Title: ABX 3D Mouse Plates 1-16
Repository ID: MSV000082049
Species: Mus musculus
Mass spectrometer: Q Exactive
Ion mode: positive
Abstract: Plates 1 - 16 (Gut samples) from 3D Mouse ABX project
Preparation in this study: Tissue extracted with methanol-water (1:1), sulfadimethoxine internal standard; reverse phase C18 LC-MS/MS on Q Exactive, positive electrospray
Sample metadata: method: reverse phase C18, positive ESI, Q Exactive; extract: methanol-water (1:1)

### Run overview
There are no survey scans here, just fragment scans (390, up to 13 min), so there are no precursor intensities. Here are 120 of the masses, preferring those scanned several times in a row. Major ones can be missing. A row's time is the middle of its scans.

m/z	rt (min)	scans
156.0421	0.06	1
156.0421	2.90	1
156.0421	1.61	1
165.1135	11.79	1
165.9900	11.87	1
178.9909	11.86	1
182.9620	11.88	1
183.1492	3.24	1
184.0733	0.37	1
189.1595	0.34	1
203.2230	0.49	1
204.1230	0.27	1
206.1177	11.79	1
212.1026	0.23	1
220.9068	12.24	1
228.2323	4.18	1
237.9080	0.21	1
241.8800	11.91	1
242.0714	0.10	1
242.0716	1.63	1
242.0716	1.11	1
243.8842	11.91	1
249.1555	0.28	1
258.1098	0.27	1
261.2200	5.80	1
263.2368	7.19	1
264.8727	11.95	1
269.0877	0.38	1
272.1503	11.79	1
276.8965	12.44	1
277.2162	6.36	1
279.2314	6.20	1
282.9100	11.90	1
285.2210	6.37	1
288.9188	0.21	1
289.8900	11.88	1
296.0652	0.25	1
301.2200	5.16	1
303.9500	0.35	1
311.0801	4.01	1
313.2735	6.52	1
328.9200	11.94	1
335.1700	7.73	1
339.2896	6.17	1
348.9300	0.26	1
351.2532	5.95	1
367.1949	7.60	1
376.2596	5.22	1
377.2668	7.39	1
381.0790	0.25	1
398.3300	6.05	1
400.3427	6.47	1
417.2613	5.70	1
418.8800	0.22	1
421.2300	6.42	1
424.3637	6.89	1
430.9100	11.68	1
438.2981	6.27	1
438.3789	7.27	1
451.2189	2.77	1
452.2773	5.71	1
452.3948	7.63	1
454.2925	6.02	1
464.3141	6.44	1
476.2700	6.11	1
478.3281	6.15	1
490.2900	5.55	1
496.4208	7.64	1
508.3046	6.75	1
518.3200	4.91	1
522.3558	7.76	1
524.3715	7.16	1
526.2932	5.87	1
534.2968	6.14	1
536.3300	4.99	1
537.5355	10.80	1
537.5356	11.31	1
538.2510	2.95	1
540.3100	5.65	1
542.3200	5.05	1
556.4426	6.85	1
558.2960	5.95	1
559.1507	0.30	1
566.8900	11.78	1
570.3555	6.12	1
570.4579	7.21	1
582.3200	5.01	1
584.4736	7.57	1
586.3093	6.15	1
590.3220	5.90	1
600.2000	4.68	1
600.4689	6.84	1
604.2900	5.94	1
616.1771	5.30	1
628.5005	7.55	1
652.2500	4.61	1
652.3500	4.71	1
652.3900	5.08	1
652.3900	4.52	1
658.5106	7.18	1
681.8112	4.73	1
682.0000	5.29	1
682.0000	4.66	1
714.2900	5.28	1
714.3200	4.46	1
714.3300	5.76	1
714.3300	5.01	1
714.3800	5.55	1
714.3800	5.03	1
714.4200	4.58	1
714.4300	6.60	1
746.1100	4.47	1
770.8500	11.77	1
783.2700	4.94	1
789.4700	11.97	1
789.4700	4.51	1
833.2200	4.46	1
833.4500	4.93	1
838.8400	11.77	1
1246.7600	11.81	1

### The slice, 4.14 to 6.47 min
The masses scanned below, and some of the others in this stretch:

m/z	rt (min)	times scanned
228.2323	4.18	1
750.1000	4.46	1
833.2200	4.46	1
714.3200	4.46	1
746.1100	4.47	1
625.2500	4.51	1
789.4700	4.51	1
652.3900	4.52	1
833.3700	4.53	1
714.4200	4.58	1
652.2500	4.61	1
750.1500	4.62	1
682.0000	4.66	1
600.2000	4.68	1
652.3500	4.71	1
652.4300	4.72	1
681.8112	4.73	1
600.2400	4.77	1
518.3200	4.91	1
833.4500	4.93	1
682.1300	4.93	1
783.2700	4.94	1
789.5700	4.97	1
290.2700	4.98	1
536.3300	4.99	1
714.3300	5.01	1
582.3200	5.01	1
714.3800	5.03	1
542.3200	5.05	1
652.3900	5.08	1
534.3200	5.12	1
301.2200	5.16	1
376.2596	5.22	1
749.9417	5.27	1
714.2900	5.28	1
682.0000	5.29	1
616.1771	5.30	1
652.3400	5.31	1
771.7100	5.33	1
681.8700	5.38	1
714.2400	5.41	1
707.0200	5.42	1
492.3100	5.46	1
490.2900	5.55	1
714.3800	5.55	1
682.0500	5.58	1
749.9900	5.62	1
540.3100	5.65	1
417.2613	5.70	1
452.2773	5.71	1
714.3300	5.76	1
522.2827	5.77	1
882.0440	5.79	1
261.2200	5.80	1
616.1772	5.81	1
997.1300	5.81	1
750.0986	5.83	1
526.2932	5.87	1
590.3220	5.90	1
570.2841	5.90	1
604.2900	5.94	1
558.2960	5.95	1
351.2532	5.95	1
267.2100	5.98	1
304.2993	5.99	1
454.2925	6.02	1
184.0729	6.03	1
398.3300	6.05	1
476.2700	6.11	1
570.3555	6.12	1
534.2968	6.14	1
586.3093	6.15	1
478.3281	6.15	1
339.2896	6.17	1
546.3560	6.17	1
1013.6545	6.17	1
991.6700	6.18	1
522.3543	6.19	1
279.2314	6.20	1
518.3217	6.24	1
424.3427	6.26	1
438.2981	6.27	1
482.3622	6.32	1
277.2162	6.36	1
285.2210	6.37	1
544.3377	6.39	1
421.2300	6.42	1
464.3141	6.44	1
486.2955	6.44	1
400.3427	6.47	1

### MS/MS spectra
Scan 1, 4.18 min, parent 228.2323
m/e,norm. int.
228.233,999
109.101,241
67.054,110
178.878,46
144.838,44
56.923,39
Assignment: Ion formula C14H30NO+; adduct and structure open.
Peak assignments:
  67.054 C5H7+
  109.101 C8H13+
  228.233 C14H30NO+ (precursor)

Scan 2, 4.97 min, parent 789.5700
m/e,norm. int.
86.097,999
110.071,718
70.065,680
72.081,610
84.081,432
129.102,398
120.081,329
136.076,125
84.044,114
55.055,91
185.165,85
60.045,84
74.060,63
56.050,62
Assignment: By mass alone: 136.076 C8H10NO+, 120.081 C8H10N+, 86.097 C5H12N+, 84.081 C5H10N+, 84.044 C4H6NO+, 74.060 C3H8NO+, 72.081 C4H10N+, 70.065 C4H8N+, 60.045 C2H6NO+, 56.050 C3H6N+, 55.055 C4H7+. Often a marker: 120.081 (phenylalanine immonium), 86.097 (leucine or isoleucine immonium), 84.081 (lysine or pipecolate immonium); isomers are possible.

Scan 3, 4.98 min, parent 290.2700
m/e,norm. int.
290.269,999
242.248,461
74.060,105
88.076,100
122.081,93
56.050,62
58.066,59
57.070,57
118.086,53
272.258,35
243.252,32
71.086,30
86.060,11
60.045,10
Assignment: C16H36NO3+; most likely C16H35NO3 as [M+H]+. No structure assigned.
Ranked candidates for C16H35NO3 [M+H]+:
  N,N-bis(2-hydroxyethyl)dodecan-1-amine oxide, CCCCCCCCCCCC[N+]([O-])(CCO)CCO (49%)
  other (51%)
Peak assignments:
  56.050 C3H6N+
  57.070 C4H9+
  58.066 C3H8N+
  71.086 C5H11+
  74.060 C3H8NO+
  88.076 C4H10NO+
  118.086 C5H12NO2+
  122.081 C4H12NO3+
  242.248 C15H32NO+ (CH4O2 lost)
  272.258 C16H34NO2+ (H2O lost)
  290.269 C16H36NO3+ (precursor)

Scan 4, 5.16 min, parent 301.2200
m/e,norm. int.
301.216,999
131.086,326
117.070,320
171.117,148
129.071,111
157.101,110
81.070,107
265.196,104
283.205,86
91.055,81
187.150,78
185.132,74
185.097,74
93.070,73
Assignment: By mass alone: 93.070 C7H9+, 91.055 C7H7+, 81.070 C6H9+. Often a marker: 91.055 (benzyl or tropylium); isomers are possible.

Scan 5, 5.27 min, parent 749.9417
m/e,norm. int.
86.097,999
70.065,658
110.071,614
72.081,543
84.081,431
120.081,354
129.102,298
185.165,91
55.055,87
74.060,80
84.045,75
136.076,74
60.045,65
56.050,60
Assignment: By mass alone: 120.081 C8H10N+, 86.097 C5H12N+, 84.081 C5H10N+, 84.045 C4H6NO+, 74.060 C3H8NO+, 72.081 C4H10N+, 70.065 C4H8N+, 60.045 C2H6NO+, 56.050 C3H6N+, 55.055 C4H7+. Often a marker: 120.081 (phenylalanine immonium), 86.097 (leucine or isoleucine immonium), 84.081 (lysine or pipecolate immonium); isomers are possible.

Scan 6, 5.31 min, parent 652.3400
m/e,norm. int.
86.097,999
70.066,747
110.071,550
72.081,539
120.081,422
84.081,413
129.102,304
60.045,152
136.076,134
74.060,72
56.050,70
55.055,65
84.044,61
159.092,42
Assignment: By mass alone: 136.076 C8H10NO+, 120.081 C8H10N+, 86.097 C5H12N+, 84.081 C5H10N+, 84.044 C4H6NO+, 74.060 C3H8NO+, 72.081 C4H10N+, 70.066 C4H8N+, 60.045 C2H6NO+, 56.050 C3H6N+, 55.055 C4H7+. Often a marker: 120.081 (phenylalanine immonium), 86.097 (leucine or isoleucine immonium), 84.081 (lysine or pipecolate immonium); isomers are possible.

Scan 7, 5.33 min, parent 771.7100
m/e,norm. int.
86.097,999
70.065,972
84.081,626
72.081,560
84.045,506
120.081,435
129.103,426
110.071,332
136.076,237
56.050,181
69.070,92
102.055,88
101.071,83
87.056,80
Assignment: By mass alone: 129.103 C6H13N2O+, 120.081 C8H10N+, 102.055 C4H8NO2+, 101.071 C4H9N2O+, 87.056 C3H7N2O+, 86.097 C5H12N+, 84.081 C5H10N+, 84.045 C4H6NO+, 72.081 C4H10N+, 70.065 C4H8N+, 69.070 C5H9+, 56.050 C3H6N+. Often a marker: 120.081 (phenylalanine immonium), 86.097 (leucine or isoleucine immonium), 84.081 (lysine or pipecolate immonium); isomers are possible.

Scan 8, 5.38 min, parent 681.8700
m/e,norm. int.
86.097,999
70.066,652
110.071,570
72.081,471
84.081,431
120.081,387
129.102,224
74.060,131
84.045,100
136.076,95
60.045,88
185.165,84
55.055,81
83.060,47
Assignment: By mass alone: 120.081 C8H10N+, 86.097 C5H12N+, 84.081 C5H10N+, 84.045 C4H6NO+, 74.060 C3H8NO+, 72.081 C4H10N+, 70.066 C4H8N+, 60.045 C2H6NO+, 55.055 C4H7+. Often a marker: 120.081 (phenylalanine immonium), 86.097 (leucine or isoleucine immonium), 84.081 (lysine or pipecolate immonium); isomers are possible.

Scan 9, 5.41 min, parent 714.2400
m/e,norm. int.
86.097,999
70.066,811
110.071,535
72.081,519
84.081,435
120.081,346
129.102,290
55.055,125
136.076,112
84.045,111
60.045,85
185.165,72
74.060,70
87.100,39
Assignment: Formula only (level 4): ion C23H44N3O22+; adduct uncertain.
Peak assignments:
  55.055 C4H7+
  60.045 C2H6NO+
  70.066 C4H8N+
  72.081 C4H10N+
  74.060 C3H8NO+
  84.045 C4H6NO+
  84.081 C5H10N+
  86.097 C5H12N+
  110.071 C5H8N3+
  120.081 C8H10N+
  129.102 C6H13N2O+
  136.076 C8H10NO+
  185.165 C10H21N2O+

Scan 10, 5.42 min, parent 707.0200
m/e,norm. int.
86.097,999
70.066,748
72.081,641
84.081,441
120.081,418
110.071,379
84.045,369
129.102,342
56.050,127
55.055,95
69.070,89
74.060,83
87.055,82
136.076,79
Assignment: By mass alone: 136.076 C8H10NO+, 120.081 C8H10N+, 87.055 C3H7N2O+, 86.097 C5H12N+, 84.081 C5H10N+, 84.045 C4H6NO+, 74.060 C3H8NO+, 72.081 C4H10N+, 70.066 C4H8N+, 69.070 C5H9+, 56.050 C3H6N+, 55.055 C4H7+. Often a marker: 120.081 (phenylalanine immonium), 86.097 (leucine or isoleucine immonium), 84.081 (lysine or pipecolate immonium); isomers are possible.

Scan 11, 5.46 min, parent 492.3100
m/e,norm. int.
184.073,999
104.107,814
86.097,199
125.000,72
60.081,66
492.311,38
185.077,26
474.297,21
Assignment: LPC 16:2, C24H46NO7P, [M+H]+; lysophosphatidylcholine by its class-specific fragments.
Peak assignments:
  60.081 C3H10N+
  86.097 C5H12N+
  104.107 C5H14NO+
  125.000 C2H6O4P+
  184.073 C5H15NO4P+
  492.311 C24H47NO7P+ (precursor)

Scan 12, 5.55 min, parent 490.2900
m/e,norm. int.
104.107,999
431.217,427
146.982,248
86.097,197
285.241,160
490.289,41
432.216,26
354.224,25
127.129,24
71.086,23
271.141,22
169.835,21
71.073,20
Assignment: Lipid LPC 14:0 (C22H46NO7P, [M+Na]+), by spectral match.
Peak assignments:
  86.097 C5H12N+
  104.107 C5H14NO+
  146.982 C2H5NaO4P+
  431.217 C19H37NaO7P+ (C3H9N lost)
  490.289 C22H46NNaO7P+ (precursor)

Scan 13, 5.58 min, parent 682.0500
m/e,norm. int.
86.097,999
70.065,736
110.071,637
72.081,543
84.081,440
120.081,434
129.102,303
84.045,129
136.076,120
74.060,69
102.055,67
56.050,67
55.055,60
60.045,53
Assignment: By mass alone: 120.081 C8H10N+, 110.071 C5H8N3+, 102.055 C4H8NO2+, 86.097 C5H12N+, 84.081 C5H10N+, 84.045 C4H6NO+, 74.060 C3H8NO+, 72.081 C4H10N+, 70.065 C4H8N+, 60.045 C2H6NO+, 56.050 C3H6N+, 55.055 C4H7+. Often a marker: 120.081 (phenylalanine immonium), 110.071 (histidine immonium), 86.097 (leucine or isoleucine immonium); isomers are possible.

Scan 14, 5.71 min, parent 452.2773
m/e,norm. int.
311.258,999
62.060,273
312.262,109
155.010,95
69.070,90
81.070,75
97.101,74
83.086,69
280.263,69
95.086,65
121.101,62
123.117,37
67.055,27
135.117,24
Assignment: lysophosphatidylethanolamine; LPE 16:1; C21H42NO7P; [M+H]+.
Peak assignments:
  62.060 C2H8NO+
  69.070 C5H9+
  81.070 C6H9+
  83.086 C6H11+
  95.086 C7H11+
  97.101 C7H13+
  121.101 C9H13+
  155.010 C3H8O5P+
  280.263 C18H34NO+
  311.258 C19H35O3+

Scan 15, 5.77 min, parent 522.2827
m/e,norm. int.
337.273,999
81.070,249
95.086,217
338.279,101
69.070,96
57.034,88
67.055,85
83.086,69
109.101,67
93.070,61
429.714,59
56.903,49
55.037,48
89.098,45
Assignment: Ion formula C24H45NO9P+; adduct and structure open.
Peak assignments:
  57.034 C3H5O+
  67.055 C5H7+
  69.070 C5H9+
  81.070 C6H9+
  83.086 C6H11+
  93.070 C7H9+
  95.086 C7H11+
  109.101 C8H13+
  337.273 C21H37O3+

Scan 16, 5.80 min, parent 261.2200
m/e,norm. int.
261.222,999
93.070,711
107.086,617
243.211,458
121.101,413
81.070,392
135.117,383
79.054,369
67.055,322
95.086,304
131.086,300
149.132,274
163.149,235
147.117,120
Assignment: Ion formula C18H29O+; adduct and structure open.
Peak assignments:
  67.055 C5H7+
  79.054 C6H7+
  81.070 C6H9+
  93.070 C7H9+
  95.086 C7H11+
  107.086 C8H11+
  121.101 C9H13+
  131.086 C10H11+
  135.117 C10H15+
  147.117 C11H15+
  149.132 C11H17+
  163.149 C12H19+ (C6H10O lost)
  243.211 C18H27+ (H2O lost)
  261.222 C18H29O+ (precursor)

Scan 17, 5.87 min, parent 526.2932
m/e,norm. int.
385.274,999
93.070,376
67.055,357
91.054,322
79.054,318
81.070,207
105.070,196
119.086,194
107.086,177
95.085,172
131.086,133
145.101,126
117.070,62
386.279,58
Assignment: Level 3: LPE 22:6 | C27H44NO7P | [M+H]+.
Peak assignments:
  67.055 C5H7+
  79.054 C6H7+
  81.070 C6H9+
  91.054 C7H7+
  93.070 C7H9+
  95.085 C7H11+
  105.070 C8H9+
  107.086 C8H11+
  117.070 C9H9+
  119.086 C9H11+
  131.086 C10H11+
  145.101 C11H13+
  385.274 C25H37O3+

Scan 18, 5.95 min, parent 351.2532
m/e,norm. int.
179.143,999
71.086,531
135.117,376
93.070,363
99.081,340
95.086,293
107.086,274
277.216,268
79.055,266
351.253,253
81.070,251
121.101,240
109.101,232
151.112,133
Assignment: Ion formula C21H35O4+; adduct and structure open.
Peak assignments:
  71.086 C5H11+
  79.055 C6H7+
  81.070 C6H9+
  93.070 C7H9+
  95.086 C7H11+
  99.081 C6H11O+
  107.086 C8H11+
  109.101 C8H13+
  121.101 C9H13+
  135.117 C10H15+
  151.112 C10H15O+
  179.143 C12H19O+
  277.216 C18H29O2+ (C3H6O2 lost)
  351.253 C21H35O4+ (precursor)

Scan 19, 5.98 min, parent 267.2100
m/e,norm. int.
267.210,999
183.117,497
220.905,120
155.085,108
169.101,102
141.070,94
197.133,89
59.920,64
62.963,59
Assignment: Ion formula C20H27+; adduct and structure open.
Peak assignments:
  141.070 C11H9+
  155.085 C12H11+
  169.101 C13H13+ (C7H14 lost)
  183.117 C14H15+ (C6H12 lost)
  197.133 C15H17+ (C5H10 lost)
  267.210 C20H27+ (precursor)

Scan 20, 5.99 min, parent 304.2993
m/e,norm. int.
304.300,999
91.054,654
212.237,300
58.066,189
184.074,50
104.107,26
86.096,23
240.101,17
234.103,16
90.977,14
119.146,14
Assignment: Benzododecinium, CCCCCCCCCCCC[N+](C)(C)Cc1ccccc1 or a close isomer (C21H38N, [M]+).
Peak assignments:
  58.066 C3H8N+
  91.054 C7H7+
  212.237 C14H30N+ (C7H8 lost)
  304.300 C21H38N+ (precursor)

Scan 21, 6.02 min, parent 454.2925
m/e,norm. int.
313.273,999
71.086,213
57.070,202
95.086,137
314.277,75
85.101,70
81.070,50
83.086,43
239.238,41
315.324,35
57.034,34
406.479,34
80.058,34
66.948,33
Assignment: Level 3: LPE 16:0 | C21H44NO7P | [M+H]+.
Peak assignments:
  57.070 C4H9+
  71.086 C5H11+
  81.070 C6H9+
  83.086 C6H11+
  85.101 C6H13+
  95.086 C7H11+
  239.238 C16H31O+
  313.273 C19H37O3+

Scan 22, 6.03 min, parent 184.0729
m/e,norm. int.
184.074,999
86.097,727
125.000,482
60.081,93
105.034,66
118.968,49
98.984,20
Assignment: Ion formula C5H15NO4P+; adduct and structure open.
Peak assignments:
  60.081 C3H10N+
  86.097 C5H12N+ (H3PO4 lost)
  125.000 C2H6O4P+ (C3H9N lost)
  184.074 C5H15NO4P+ (precursor)

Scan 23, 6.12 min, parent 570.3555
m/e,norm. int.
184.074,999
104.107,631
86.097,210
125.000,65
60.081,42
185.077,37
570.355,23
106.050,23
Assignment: Lipid: LPC 22:5 (C30H52NO7P, [M+H]+). The chain is known only by its carbons and double bonds.
Peak assignments:
  60.081 C3H10N+
  86.097 C5H12N+
  104.107 C5H14NO+
  125.000 C2H6O4P+
  184.074 C5H15NO4P+
  570.355 C30H53NO7P+ (precursor)

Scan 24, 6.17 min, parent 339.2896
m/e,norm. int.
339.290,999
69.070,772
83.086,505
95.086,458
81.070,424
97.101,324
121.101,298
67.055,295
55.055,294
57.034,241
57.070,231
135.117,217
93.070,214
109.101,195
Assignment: C21H39O3+; most likely C21H40O4 as [M+H-H2O]+. No structure assigned.
Peak assignments:
  55.055 C4H7+
  57.034 C3H5O+
  57.070 C4H9+
  67.055 C5H7+
  69.070 C5H9+
  81.070 C6H9+
  83.086 C6H11+
  93.070 C7H9+
  95.086 C7H11+
  97.101 C7H13+
  109.101 C8H13+
  121.101 C9H13+
  135.117 C10H15+
  339.290 C21H39O3+ (precursor)

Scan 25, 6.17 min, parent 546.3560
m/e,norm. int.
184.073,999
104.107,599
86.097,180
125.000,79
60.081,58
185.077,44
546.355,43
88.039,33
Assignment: lysophosphatidylcholine; LPC 20:3; C28H52NO7P; [M+H]+. The chain is known only by its carbons and double bonds.
Peak assignments:
  60.081 C3H10N+
  86.097 C5H12N+
  104.107 C5H14NO+
  125.000 C2H6O4P+
  184.073 C5H15NO4P+
  546.355 C28H53NO7P+ (precursor)

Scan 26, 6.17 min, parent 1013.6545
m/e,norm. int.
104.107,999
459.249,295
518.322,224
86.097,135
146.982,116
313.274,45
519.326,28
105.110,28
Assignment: Ion formula C48H100N2NaO14P2+; adduct and structure open. Class: Glycerophospholipids.
Peak assignments:
  86.097 C5H12N+
  104.107 C5H14NO+
  146.982 C2H5NaO4P+

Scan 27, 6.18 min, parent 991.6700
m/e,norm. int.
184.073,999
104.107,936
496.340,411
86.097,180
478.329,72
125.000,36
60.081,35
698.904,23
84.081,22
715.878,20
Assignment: Ion formula C48H101N2O14P2+; adduct and structure open.
Peak assignments:
  86.097 C5H12N+
  104.107 C5H14NO+
  184.073 C5H15NO4P+
  478.329 C24H49NO6P+
  496.340 C24H51NO7P+

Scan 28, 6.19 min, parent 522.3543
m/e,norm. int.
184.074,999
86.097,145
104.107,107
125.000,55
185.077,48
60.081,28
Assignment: Lipid: LPC 18:1 (C26H52NO7P, [M+H]+).
Peak assignments:
  86.097 C5H12N+
  104.107 C5H14NO+
  125.000 C2H6O4P+
  184.074 C5H15NO4P+

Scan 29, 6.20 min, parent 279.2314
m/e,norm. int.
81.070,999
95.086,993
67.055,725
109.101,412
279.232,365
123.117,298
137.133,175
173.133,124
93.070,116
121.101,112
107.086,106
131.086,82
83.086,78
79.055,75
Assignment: Ion formula C18H31O2+; adduct and structure open.
Peak assignments:
  67.055 C5H7+
  79.055 C6H7+
  81.070 C6H9+
  83.086 C6H11+
  93.070 C7H9+
  95.086 C7H11+
  107.086 C8H11+
  109.101 C8H13+
  121.101 C9H13+
  123.117 C9H15+
  131.086 C10H11+
  137.133 C10H17+
  279.232 C18H31O2+ (precursor)

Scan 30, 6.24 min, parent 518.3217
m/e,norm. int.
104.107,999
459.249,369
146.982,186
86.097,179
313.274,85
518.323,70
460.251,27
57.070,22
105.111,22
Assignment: [M+Na]+ of LPC 16:0, C24H50NO7P; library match, given at the level the spectrum supports.
Peak assignments:
  57.070 C4H9+
  86.097 C5H12N+
  104.107 C5H14NO+
  146.982 C2H5NaO4P+
  313.274 C19H37O3+
  459.249 C21H41NaO7P+ (C3H9N lost)
  518.323 C24H50NNaO7P+ (precursor)

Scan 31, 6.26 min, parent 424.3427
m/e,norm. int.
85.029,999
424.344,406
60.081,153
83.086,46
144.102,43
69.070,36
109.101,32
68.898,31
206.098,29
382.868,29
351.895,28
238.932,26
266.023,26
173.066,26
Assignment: Ion formula C25H46NO4+; adduct and structure open.
Peak assignments:
  60.081 C3H10N+
  83.086 C6H11+
  85.029 C4H5O2+
  144.102 C7H14NO2+
  424.344 C25H46NO4+ (precursor)

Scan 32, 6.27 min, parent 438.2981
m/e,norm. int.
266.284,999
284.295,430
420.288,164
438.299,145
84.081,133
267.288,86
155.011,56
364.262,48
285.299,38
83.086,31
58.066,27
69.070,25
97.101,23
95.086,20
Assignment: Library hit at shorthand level: LPE O-16:1 | C21H44NO6P | [M+H]+. The chain is known only by its carbons and double bonds.
Peak assignments:
  83.086 C6H11+
  84.081 C5H10N+
  95.086 C7H11+
  97.101 C7H13+
  155.011 C3H8O5P+
  266.284 C18H36N+
  284.295 C18H38NO+
  364.262 C18H39NO4P+ (C3H6O2 lost)
  420.288 C21H43NO5P+ (H2O lost)
  438.299 C21H45NO6P+ (precursor)

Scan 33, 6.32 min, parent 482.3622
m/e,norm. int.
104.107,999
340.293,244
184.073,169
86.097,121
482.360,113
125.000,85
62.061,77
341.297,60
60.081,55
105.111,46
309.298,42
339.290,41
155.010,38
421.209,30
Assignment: C24H52NO6P, [M+H]+: LPC O-16:0 or an isomer (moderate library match).
Peak assignments:
  60.081 C3H10N+
  86.097 C5H12N+
  104.107 C5H14NO+
  125.000 C2H6O4P+
  184.073 C5H15NO4P+
  482.360 C24H53NO6P+ (precursor)

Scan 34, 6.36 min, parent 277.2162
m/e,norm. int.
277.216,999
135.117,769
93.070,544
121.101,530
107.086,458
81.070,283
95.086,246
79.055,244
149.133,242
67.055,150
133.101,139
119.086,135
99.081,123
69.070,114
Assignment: Ion formula C18H29O2+; adduct and structure open.
Peak assignments:
  67.055 C5H7+
  69.070 C5H9+
  79.055 C6H7+
  81.070 C6H9+
  93.070 C7H9+
  95.086 C7H11+
  99.081 C6H11O+
  107.086 C8H11+
  119.086 C9H11+
  121.101 C9H13+
  133.101 C10H13+
  135.117 C10H15+
  149.133 C11H17+
  277.216 C18H29O2+ (precursor)

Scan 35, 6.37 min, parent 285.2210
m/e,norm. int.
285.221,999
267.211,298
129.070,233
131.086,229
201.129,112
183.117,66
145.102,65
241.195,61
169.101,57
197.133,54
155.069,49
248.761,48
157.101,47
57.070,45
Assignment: Ion formula C20H29O+; adduct and structure open.
Peak assignments:
  57.070 C4H9+
  129.070 C10H9+
  131.086 C10H11+
  145.102 C11H13+
  157.101 C12H13+
  169.101 C13H13+
  183.117 C14H15+
  197.133 C15H17+ (C5H12O lost)
  241.195 C18H25+ (C2H4O lost)
  267.211 C20H27+ (H2O lost)
  285.221 C20H29O+ (precursor)

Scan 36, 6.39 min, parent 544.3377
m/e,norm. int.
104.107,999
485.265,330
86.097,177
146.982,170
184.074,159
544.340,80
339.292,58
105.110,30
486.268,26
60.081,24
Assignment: C26H52NO7P, seen as [M+Na]+: LPC 18:1.
Peak assignments:
  86.097 C5H12N+
  104.107 C5H14NO+
  146.982 C2H5NaO4P+
  485.265 C23H43NaO7P+ (C3H9N lost)
  544.340 C26H52NNaO7P+ (precursor)

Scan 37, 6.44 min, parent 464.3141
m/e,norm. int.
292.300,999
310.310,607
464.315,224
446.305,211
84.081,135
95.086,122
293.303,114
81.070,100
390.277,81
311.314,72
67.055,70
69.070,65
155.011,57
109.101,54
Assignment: C23H47NO6P+; most likely C23H46NO6P as [M+H]+. No structure assigned.
Ranked candidates for C23H46NO6P [M+H]+:
  CCCCCC=CCC=CCCCCCCCCNCCOP(=O)(O)OCC(O)CO (in silico) (13%)
  other (87%)
Peak assignments:
  67.055 C5H7+
  69.070 C5H9+
  81.070 C6H9+
  84.081 C5H10N+
  95.086 C7H11+
  109.101 C8H13+
  155.011 C3H8O5P+
  292.300 C20H38N+
  310.310 C20H40NO+
  390.277 C20H41NO4P+ (C3H6O2 lost)
  446.305 C23H45NO5P+ (H2O lost)
  464.315 C23H47NO6P+ (precursor)

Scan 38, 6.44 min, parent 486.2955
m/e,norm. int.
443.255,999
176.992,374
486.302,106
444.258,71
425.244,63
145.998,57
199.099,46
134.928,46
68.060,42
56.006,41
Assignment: Comes out with scan 37, and together they fit one molecule, C23H46NO6P, as [M+H]+ there and [M+Na]+ here. Likely the lipid LPE O-18:2 (C23H46NO6P, [M+Na]+).
Peak assignments:
  145.998 C2H6NNaO3P+
  176.992 C3H7NaO5P+
  425.244 C21H39NaO5P+ (C2H7NO lost)
  443.255 C21H41NaO6P+ (C2H5N lost)

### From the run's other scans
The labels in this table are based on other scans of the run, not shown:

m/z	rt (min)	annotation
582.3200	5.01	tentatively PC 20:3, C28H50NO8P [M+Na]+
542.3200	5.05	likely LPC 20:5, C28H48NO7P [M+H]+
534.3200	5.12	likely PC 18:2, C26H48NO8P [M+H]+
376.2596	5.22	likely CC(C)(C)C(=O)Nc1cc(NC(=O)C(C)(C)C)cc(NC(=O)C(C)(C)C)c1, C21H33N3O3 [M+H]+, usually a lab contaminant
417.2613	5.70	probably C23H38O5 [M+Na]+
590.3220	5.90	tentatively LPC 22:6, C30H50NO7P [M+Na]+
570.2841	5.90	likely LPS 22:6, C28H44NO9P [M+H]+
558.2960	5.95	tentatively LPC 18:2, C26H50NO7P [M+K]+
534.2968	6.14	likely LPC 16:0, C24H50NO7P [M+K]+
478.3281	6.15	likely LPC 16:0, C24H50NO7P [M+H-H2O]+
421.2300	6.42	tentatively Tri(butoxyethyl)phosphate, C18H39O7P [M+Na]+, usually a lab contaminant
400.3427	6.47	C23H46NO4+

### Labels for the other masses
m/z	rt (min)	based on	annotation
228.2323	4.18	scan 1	C14H30NO+
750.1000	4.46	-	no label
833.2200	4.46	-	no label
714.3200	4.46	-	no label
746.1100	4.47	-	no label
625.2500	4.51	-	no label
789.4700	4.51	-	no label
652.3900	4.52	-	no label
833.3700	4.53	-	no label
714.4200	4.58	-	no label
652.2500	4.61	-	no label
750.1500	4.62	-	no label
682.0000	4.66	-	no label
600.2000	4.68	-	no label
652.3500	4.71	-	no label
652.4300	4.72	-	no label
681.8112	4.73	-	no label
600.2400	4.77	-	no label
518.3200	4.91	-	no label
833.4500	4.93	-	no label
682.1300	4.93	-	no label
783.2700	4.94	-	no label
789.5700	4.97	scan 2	no label
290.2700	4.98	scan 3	probably C16H35NO3 [M+H]+
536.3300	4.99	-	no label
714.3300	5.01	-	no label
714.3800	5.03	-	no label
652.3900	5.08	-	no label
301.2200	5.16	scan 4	no label
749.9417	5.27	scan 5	no label
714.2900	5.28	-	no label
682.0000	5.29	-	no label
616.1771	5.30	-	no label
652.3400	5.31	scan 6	no label
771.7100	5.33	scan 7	no label
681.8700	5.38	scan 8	no label
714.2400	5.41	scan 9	C23H44N3O22+
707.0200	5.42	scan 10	no label
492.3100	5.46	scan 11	LPC 16:2, C24H46NO7P [M+H]+
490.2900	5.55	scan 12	putatively LPC 14:0, C22H46NO7P [M+Na]+
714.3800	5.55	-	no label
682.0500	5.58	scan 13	no label
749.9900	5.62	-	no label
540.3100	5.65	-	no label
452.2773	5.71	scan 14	LPE 16:1, C21H42NO7P [M+H]+
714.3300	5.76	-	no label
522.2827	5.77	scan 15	C24H45NO9P+
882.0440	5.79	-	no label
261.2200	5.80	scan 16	C18H29O+
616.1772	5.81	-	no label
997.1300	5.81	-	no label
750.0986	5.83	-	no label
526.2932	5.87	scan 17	LPE 22:6, C27H44NO7P [M+H]+
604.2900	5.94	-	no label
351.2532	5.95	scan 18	C21H35O4+
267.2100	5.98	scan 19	C20H27+
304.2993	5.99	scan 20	Benzododecinium or an isomer, C21H38N [M]+, usually a lab contaminant
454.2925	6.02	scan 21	LPE 16:0, C21H44NO7P [M+H]+
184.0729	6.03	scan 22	C5H15NO4P+
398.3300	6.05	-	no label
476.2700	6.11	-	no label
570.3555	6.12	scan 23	LPC 22:5, C30H52NO7P [M+H]+
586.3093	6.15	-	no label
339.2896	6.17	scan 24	probably C21H40O4 [M+H-H2O]+
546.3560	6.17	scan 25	LPC 20:3, C28H52NO7P [M+H]+
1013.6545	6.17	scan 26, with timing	probably [2M+Na]+ of the molecule that gives 518.3217 (putatively LPC 16:0)
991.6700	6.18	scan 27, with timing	probably [2M+H]+ of the molecule that gives 518.3217 (putatively LPC 16:0)
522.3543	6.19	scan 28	LPC 18:1, C26H52NO7P [M+H]+
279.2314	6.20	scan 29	C18H31O2+
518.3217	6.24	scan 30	putatively LPC 16:0, C24H50NO7P [M+Na]+
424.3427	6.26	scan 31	C25H46NO4+
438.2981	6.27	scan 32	putatively LPE O-16:1, C21H44NO6P [M+H]+
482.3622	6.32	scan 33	tentatively LPC O-16:0 or an isomer, C24H52NO6P [M+H]+
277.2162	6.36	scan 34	C18H29O2+
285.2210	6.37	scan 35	C20H29O+
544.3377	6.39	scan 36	putatively LPC 18:1, C26H52NO7P [M+Na]+
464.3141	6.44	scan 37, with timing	probably [M+H]+ of the molecule that gives 486.2955 (likely LPE O-18:2)
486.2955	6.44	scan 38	likely LPE O-18:2, C23H46NO6P [M+Na]+

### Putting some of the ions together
- At 6.24 min, 3 masses probably come from one molecule, putatively LPC 16:0 (C24H50NO7P): 518.3217 [M+Na]+, 991.6700 [2M+H]+ and 1013.6545 [2M+Na]+.
- At 6.44 min, 2 masses probably come from one molecule, likely LPE O-18:2 (C23H46NO6P): 486.2955 [M+Na]+ and 464.3141 [M+H]+.